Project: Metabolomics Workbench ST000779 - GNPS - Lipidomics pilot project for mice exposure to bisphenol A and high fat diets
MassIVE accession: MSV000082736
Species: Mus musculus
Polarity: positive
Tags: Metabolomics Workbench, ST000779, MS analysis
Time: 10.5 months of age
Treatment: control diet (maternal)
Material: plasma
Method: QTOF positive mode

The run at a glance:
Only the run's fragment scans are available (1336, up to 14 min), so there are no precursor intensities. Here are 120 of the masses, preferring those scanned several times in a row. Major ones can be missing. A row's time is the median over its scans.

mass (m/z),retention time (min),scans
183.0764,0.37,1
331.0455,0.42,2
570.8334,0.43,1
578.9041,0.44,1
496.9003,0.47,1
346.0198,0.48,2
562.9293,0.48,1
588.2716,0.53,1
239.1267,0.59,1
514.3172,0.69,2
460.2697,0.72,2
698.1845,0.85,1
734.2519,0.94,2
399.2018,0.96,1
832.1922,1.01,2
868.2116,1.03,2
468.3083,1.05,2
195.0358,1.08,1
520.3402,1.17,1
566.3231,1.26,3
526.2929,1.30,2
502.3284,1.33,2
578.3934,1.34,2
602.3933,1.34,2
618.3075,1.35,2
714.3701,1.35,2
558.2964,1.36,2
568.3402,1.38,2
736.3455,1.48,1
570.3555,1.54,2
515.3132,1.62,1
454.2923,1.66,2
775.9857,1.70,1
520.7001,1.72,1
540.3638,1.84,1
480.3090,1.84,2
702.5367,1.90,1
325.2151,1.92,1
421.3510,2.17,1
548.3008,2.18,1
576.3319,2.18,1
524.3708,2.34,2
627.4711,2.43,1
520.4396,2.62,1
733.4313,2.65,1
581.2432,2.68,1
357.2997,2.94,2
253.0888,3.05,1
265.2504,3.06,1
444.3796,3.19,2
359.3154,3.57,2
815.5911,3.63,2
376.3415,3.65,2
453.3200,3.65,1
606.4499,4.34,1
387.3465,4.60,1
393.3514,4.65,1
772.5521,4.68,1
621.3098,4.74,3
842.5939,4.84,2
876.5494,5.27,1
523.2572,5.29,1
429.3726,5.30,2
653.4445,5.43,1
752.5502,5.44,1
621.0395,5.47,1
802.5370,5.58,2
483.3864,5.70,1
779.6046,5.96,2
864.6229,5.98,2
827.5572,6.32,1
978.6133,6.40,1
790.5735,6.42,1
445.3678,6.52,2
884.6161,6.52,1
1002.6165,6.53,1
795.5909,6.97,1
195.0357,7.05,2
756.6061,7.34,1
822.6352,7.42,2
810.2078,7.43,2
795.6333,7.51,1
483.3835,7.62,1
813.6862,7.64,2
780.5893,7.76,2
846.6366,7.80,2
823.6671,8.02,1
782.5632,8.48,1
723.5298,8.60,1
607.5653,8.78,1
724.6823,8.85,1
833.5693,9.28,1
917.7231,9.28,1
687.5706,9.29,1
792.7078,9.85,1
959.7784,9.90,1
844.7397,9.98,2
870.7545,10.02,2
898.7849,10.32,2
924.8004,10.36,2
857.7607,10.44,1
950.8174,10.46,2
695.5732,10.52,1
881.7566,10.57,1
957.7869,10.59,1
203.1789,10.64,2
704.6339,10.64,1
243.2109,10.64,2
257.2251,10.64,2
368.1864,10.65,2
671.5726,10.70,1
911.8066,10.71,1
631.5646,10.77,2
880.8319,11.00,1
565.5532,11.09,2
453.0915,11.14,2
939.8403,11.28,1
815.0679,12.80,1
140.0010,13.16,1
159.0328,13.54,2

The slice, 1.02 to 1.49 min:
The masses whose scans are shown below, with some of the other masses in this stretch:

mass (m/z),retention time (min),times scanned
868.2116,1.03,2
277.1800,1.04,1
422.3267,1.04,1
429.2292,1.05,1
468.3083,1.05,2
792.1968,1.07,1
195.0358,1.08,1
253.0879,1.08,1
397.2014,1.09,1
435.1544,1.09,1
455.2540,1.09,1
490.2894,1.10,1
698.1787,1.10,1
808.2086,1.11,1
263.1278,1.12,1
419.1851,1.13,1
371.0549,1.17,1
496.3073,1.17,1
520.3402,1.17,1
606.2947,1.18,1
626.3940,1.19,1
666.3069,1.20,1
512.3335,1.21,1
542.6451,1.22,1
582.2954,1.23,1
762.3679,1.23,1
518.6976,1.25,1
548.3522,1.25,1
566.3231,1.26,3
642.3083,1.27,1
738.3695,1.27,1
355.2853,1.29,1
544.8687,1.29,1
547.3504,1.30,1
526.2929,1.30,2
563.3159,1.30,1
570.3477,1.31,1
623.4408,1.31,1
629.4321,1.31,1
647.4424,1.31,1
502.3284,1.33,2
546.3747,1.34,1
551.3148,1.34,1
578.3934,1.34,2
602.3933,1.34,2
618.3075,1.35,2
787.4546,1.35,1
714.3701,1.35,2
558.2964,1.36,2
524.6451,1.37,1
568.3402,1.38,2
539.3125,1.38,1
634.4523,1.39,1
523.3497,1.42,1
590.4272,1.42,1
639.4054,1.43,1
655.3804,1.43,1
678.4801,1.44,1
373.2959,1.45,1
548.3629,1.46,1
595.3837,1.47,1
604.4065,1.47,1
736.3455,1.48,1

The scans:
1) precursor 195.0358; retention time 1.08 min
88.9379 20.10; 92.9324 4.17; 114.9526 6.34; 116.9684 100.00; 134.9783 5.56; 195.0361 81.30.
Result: Likely inorganic or metal-containing ion.

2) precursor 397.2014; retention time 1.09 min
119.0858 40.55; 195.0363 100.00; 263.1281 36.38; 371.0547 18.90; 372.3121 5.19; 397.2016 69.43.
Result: The ion is C24H29O5+. This scan alone may not settle the call.

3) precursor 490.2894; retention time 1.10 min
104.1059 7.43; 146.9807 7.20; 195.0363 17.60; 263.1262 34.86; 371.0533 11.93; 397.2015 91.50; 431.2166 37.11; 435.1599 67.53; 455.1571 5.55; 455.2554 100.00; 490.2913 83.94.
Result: Best ion formula, uncertain: C22H46NNaO7P+. This scan alone may not settle the call.

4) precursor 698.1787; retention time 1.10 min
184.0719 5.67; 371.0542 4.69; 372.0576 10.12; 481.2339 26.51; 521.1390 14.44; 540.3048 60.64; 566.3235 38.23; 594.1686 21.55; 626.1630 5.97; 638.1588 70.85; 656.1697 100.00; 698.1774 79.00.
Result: Neutral losses: C2H2O to 656.1697, C2H4O2 to 638.1588. Formula: undetermined. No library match.

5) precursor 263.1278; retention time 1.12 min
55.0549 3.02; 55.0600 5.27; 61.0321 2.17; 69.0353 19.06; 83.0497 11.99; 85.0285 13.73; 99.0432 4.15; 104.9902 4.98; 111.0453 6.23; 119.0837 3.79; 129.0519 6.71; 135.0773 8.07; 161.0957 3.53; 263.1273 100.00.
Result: Best ion formula, uncertain: C15H19O4+. This scan alone may not settle the call.

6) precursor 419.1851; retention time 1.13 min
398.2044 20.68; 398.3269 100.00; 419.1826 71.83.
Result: Best ion formula, uncertain: C24H28NaO5+. Much of the strong signal is not assigned to this ion.

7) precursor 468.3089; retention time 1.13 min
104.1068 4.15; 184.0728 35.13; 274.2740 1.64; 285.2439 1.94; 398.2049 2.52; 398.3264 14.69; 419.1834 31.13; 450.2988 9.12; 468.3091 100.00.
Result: lysophosphatidylcholine; LPC 14:0; C22H46NO7P; [M+H]+.
Peak assignments:
104.1068 C5H14NO+
274.2740 C16H36NO2+ (loss of C6H11O5P)
285.2439 C17H33O3+ (loss of C5H14NO4P)
450.2988 C22H45NO6P+ (loss of H2O)
468.3091 precursor

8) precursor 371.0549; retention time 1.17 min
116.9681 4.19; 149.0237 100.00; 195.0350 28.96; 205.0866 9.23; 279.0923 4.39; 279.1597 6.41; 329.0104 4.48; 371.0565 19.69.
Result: Likely metal adduct ion. This scan alone may not settle the call.

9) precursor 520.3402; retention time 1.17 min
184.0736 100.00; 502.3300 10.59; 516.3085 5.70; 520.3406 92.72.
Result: C26H51NO7P+; most likely C26H50NO7P as [M+H]+. No structure assigned. Likely class: Glycerophospholipids.
Peak assignments:
184.0736 C5H15NO4P+
502.3300 C26H49NO6P+ (loss of H2O)
520.3406 precursor

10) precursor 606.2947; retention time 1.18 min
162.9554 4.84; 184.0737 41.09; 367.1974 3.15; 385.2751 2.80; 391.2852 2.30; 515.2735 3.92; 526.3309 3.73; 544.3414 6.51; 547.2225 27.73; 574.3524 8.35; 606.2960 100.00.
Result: Tentatively the lipid LPC 22:6 (C30H50NO7P, [M+K]+). Another ion of the same compound would help confirm this.
Peak assignments:
162.9554 C2H5KO4P+
385.2751 C25H37O3+
391.2852 C24H39O4+
526.3309 C30H49KNO4+ (loss of HPO3)
547.2225 C27H41KO7P+ (loss of C3H9N)
606.2960 precursor

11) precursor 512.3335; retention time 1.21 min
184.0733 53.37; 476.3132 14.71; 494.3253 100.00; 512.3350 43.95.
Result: Tentatively the lipid LPC 16:0;O (C24H50NO8P, [M+H]+). This scan alone may not settle the call.
Peak assignments:
184.0733 C5H15NO4P+
476.3132 C24H47NO6P+ (loss of 2 H2O)
494.3253 C24H49NO7P+ (loss of H2O)
512.3350 precursor

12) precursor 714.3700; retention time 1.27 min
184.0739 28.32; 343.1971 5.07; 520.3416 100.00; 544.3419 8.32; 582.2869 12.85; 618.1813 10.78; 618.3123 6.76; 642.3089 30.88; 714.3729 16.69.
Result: Tentative formulas, best first: C35H56NO14+ 0.36. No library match.

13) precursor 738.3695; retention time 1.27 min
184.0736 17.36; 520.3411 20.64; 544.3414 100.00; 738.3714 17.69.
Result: Tentative formulas, best first: C30H61NO17P+ 0.08. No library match.

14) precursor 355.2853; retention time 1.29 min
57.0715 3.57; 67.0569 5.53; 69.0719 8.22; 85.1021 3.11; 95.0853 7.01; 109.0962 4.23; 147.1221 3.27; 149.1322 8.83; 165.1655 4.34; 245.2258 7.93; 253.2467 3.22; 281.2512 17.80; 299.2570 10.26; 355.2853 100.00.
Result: Best ion formula, uncertain: C21H39O4+.

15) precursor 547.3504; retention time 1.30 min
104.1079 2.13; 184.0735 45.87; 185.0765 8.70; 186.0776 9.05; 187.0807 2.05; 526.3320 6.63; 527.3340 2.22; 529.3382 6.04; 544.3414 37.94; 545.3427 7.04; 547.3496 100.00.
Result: Tentatively the lipid LPC 19:4 (C27H48NO7P, [M+NH4]+).

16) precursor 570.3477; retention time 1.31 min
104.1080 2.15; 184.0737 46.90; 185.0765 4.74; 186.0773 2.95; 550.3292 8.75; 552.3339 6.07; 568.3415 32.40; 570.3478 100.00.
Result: Tentatively the lipid LPC 22:6 (C30H50NO7P, [M+H]+). The selected precursor is its M+2 isotope peak.

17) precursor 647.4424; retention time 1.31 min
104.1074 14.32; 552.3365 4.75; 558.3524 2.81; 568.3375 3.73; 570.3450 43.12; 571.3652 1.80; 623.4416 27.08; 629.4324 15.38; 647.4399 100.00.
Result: Neutral losses: H2O to 629.4324. Tentative formulas, best first: C40H59N2O5+ 0.69. Top candidate: [M+H]+ of C40H58N2O5. Assuming C40H59N2O5+: fragment formulas: 629.4324 C40H57N2O4+, 104.1074 C5H14NO+. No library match.

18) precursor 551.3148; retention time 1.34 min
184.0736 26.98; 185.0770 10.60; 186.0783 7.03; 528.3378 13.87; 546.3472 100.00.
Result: Best ion formula, uncertain: C30H48O7P+. Another ion of the same compound would help confirm this. Much of the strong signal is not assigned to this ion.

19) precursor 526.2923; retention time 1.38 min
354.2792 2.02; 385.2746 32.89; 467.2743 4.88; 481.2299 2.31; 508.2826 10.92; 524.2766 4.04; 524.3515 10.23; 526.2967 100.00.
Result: lysophosphatidylethanolamine; LPE 22:6; C27H44NO7P; [M+H]+.
Peak assignments:
385.2746 C25H37O3+ (loss of C2H8NO4P)
508.2826 C27H43NO6P+ (loss of H2O)
526.2967 precursor

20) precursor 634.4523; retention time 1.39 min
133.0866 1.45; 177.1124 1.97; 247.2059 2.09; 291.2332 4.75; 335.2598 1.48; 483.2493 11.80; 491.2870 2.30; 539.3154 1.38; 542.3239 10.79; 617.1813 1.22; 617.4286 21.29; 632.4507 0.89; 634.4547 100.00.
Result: Tentatively Nonoxynol-9, CCCCCCCCCc1ccc(OCCOCCOCCOCCOCCOCCOCCOCCOCCO)cc1 (C33H60O10, [M+NH4]+). Likely class: Phenol ethers.
Candidates for C33H60O10 [M+NH4]+, with the chance of each:
0.57 Nonoxynol-9, CCCCCCCCCc1ccc(OCCOCCOCCOCCOCCOCCOCCOCCOCCO)cc1
0.11 CCC(C)CC(C)(CC)c1ccc(OCCOCCOCCOCCOCCOCCOCCOCCOCCO)cc1
0.10 CCC(C)CCC(CC)c1ccc(OCCOCCOCCOCCOCCOCCOCCOCCOCCO)cc1
0.04 CCCCCC(C)(CC)c1ccc(OCCOCCOCCOCCOCCOCCOCCOCCOCCO)cc1
0.04 CCCCCCC(C)(C)c1ccc(OCCOCCOCCOCCOCCOCCOCCOCCOCCO)cc1
0.14 something else
Peak assignments:
133.0866 C6H13O3+
177.1124 C8H17O4+
247.2059 C17H27O+
291.2332 C19H31O2+
335.2598 C21H35O3+
491.2870 C24H43O10+ (loss of C9H21N)
617.4286 C33H61O10+ (loss of NH3)

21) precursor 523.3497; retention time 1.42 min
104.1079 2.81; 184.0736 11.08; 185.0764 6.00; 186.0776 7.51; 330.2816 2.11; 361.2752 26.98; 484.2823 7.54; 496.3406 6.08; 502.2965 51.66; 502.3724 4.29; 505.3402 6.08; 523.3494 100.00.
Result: Best ion formula, uncertain: C25H52N2O7P+. This scan alone may not settle the call.

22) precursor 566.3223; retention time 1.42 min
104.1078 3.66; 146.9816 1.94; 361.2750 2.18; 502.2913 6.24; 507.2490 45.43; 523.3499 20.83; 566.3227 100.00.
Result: Probably LPC 20:4, C28H50NO7P, as [M+Na]+.
Peak assignments:
104.1078 C5H14NO+
146.9816 C2H5NaO4P+
361.2750 C23H37O3+
502.2913 C23H46NNaO7P+ (loss of C5H4)
507.2490 C25H41NaO7P+ (loss of C3H9N)
566.3227 precursor

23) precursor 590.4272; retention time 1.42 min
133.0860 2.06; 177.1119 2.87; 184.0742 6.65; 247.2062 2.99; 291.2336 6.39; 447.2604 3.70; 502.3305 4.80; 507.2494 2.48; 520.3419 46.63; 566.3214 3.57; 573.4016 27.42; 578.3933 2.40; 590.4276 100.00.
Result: Best ion formula, uncertain: C31H60NO9+. This scan alone may not settle the call.

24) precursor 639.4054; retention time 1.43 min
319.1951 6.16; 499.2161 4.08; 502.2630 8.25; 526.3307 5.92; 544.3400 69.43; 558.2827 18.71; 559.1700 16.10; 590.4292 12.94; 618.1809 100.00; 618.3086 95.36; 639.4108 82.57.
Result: Elutes with scan 20, and together they fit one molecule, C33H60O10, as [M+NH4]+ there and [M+Na]+ here. So this ion is probably C33H60NaO10+.

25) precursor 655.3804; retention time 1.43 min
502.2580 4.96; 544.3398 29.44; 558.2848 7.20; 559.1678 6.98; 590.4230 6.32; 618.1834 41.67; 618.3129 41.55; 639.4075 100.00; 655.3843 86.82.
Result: Comes out with scan 20, and together they fit one molecule, C33H60O10, as [M+NH4]+ there and [M+K]+ here. That would make the ion C33H60KO10+.

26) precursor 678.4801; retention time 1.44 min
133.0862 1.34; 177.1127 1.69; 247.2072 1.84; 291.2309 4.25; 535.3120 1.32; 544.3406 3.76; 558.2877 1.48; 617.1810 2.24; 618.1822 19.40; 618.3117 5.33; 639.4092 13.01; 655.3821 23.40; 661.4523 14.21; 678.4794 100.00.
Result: Best ion formula, uncertain: C35H68NO11+. The call may need more than this one scan.

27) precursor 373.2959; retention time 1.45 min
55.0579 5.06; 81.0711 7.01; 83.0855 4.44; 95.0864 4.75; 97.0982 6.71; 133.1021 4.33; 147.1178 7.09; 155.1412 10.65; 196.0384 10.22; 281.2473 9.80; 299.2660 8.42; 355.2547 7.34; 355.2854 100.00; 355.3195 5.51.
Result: Neutral losses: H2O to 355.2854. Tentative formulas, best first: C21H41O5+ 0.61; C22H37N4O+ 0.37. Top candidate: [M+H]+ of C21H40O5. Assuming C21H41O5+: assigned ions: 355.2854 C21H39O4+, 281.2473 C18H33O2+, 147.1178 C11H15+, 133.1021 C10H13+, 95.0864 C7H11+, 83.0855 C6H11+, 81.0711 C6H9+. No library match.

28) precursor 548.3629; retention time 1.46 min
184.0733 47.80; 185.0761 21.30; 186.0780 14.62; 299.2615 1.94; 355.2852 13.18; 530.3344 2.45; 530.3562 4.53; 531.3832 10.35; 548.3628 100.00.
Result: Best ion formula, uncertain: C28H53NO7P+. The selected precursor is its M+2 isotope peak.

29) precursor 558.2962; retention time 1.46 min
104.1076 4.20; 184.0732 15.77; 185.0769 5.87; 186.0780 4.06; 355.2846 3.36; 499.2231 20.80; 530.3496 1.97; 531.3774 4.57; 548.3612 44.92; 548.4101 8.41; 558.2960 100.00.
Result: Neutral losses: C3H9N to 499.2231. Fragments with one fitting formula: 104.1076 C5H14NO+. Formula: undetermined. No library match.

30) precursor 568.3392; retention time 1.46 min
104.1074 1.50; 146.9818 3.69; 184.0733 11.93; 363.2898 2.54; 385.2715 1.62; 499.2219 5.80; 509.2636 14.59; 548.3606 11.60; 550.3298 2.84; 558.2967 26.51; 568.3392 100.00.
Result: Best ion formula, uncertain: C28H52NNaO7P+. Another ion of the same compound would help confirm this.

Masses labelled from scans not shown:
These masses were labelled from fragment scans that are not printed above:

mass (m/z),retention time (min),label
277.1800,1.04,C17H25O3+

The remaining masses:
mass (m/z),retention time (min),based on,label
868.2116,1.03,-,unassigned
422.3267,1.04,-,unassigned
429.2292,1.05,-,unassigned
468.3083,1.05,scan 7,"LPC 14:0, C22H46NO7P [M+H]+"
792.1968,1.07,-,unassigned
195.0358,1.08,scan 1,probably an inorganic or metal-containing ion
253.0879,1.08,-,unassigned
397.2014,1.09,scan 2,probably C24H29O5+
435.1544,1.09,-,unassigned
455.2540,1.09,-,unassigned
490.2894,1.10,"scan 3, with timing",probably [M+Na]+ of the molecule that gives 468.3083 (LPC 14:0)
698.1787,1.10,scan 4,unassigned
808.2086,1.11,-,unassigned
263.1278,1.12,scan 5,tentatively C15H19O4+
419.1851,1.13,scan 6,tentatively C24H28NaO5+ (the spectrum may be mixed)
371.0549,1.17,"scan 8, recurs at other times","probably a metal adduct ion (perhaps background, or a peak's tail)"
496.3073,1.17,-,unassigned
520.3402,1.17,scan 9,probably C26H50NO7P [M+H]+
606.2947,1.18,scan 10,"tentatively LPC 22:6, C30H50NO7P [M+K]+"
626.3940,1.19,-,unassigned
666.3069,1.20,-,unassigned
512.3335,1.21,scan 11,"tentatively LPC 16:0;O, C24H50NO8P [M+H]+"
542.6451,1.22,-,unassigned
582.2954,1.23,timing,probably [M+K]+ of the molecule that gives 566.3231 (likely LPC 20:4)
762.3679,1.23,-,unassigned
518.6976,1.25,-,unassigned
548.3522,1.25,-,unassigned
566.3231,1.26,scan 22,"likely LPC 20:4, C28H50NO7P [M+Na]+"
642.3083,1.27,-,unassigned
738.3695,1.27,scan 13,unassigned
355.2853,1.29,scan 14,tentatively C21H39O4+
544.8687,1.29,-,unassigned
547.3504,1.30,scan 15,"tentatively LPC 19:4, C27H48NO7P [M+NH4]+"
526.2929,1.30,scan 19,"LPE 22:6, C27H44NO7P [M+H]+"
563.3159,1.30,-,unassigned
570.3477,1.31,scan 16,perhaps an isotope peak of C30H51NO7P+
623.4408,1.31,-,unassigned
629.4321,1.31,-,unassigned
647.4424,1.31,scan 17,unassigned
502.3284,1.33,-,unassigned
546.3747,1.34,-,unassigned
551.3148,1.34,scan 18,tentatively C30H48O7P+ (the spectrum may be mixed)
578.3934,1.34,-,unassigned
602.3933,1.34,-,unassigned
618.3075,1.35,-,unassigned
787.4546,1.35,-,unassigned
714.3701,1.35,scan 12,unassigned
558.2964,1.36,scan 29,unassigned
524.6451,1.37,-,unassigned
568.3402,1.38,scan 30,tentatively C28H52NNaO7P+
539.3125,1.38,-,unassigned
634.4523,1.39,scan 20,"tentatively Nonoxynol-9, C33H60O10 [M+NH4]+, usually a lab contaminant"
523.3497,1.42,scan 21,tentatively C25H52N2O7P+
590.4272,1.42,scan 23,tentatively C31H60NO9+
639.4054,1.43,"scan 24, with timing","probably [M+Na]+ of the molecule that gives 634.4523 (tentatively Nonoxynol-9), usually a lab contaminant"
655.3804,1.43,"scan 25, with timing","probably [M+K]+ of the molecule that gives 634.4523 (tentatively Nonoxynol-9), usually a lab contaminant"
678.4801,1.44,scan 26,tentatively C35H68NO11+
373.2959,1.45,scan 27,unassigned
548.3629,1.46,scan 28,perhaps an isotope peak of C28H53NO7P+
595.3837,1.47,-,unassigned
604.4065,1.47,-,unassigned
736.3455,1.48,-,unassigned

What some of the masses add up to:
- At 1.05 min, 2 masses probably come from one molecule, LPC 14:0 (C22H46NO7P): 468.3083 [M+H]+ and 490.2894 [M+Na]+.
- At 1.26 min, 2 masses probably come from one molecule, likely LPC 20:4 (C28H50NO7P): 566.3231 [M+Na]+ and 582.2954 [M+K]+.
- At 1.39 min, 3 masses probably come from one molecule, tentatively Nonoxynol-9 (C33H60O10), usually a lab contaminant: 634.4523 [M+NH4]+, 639.4054 [M+Na]+ and 655.3804 [M+K]+.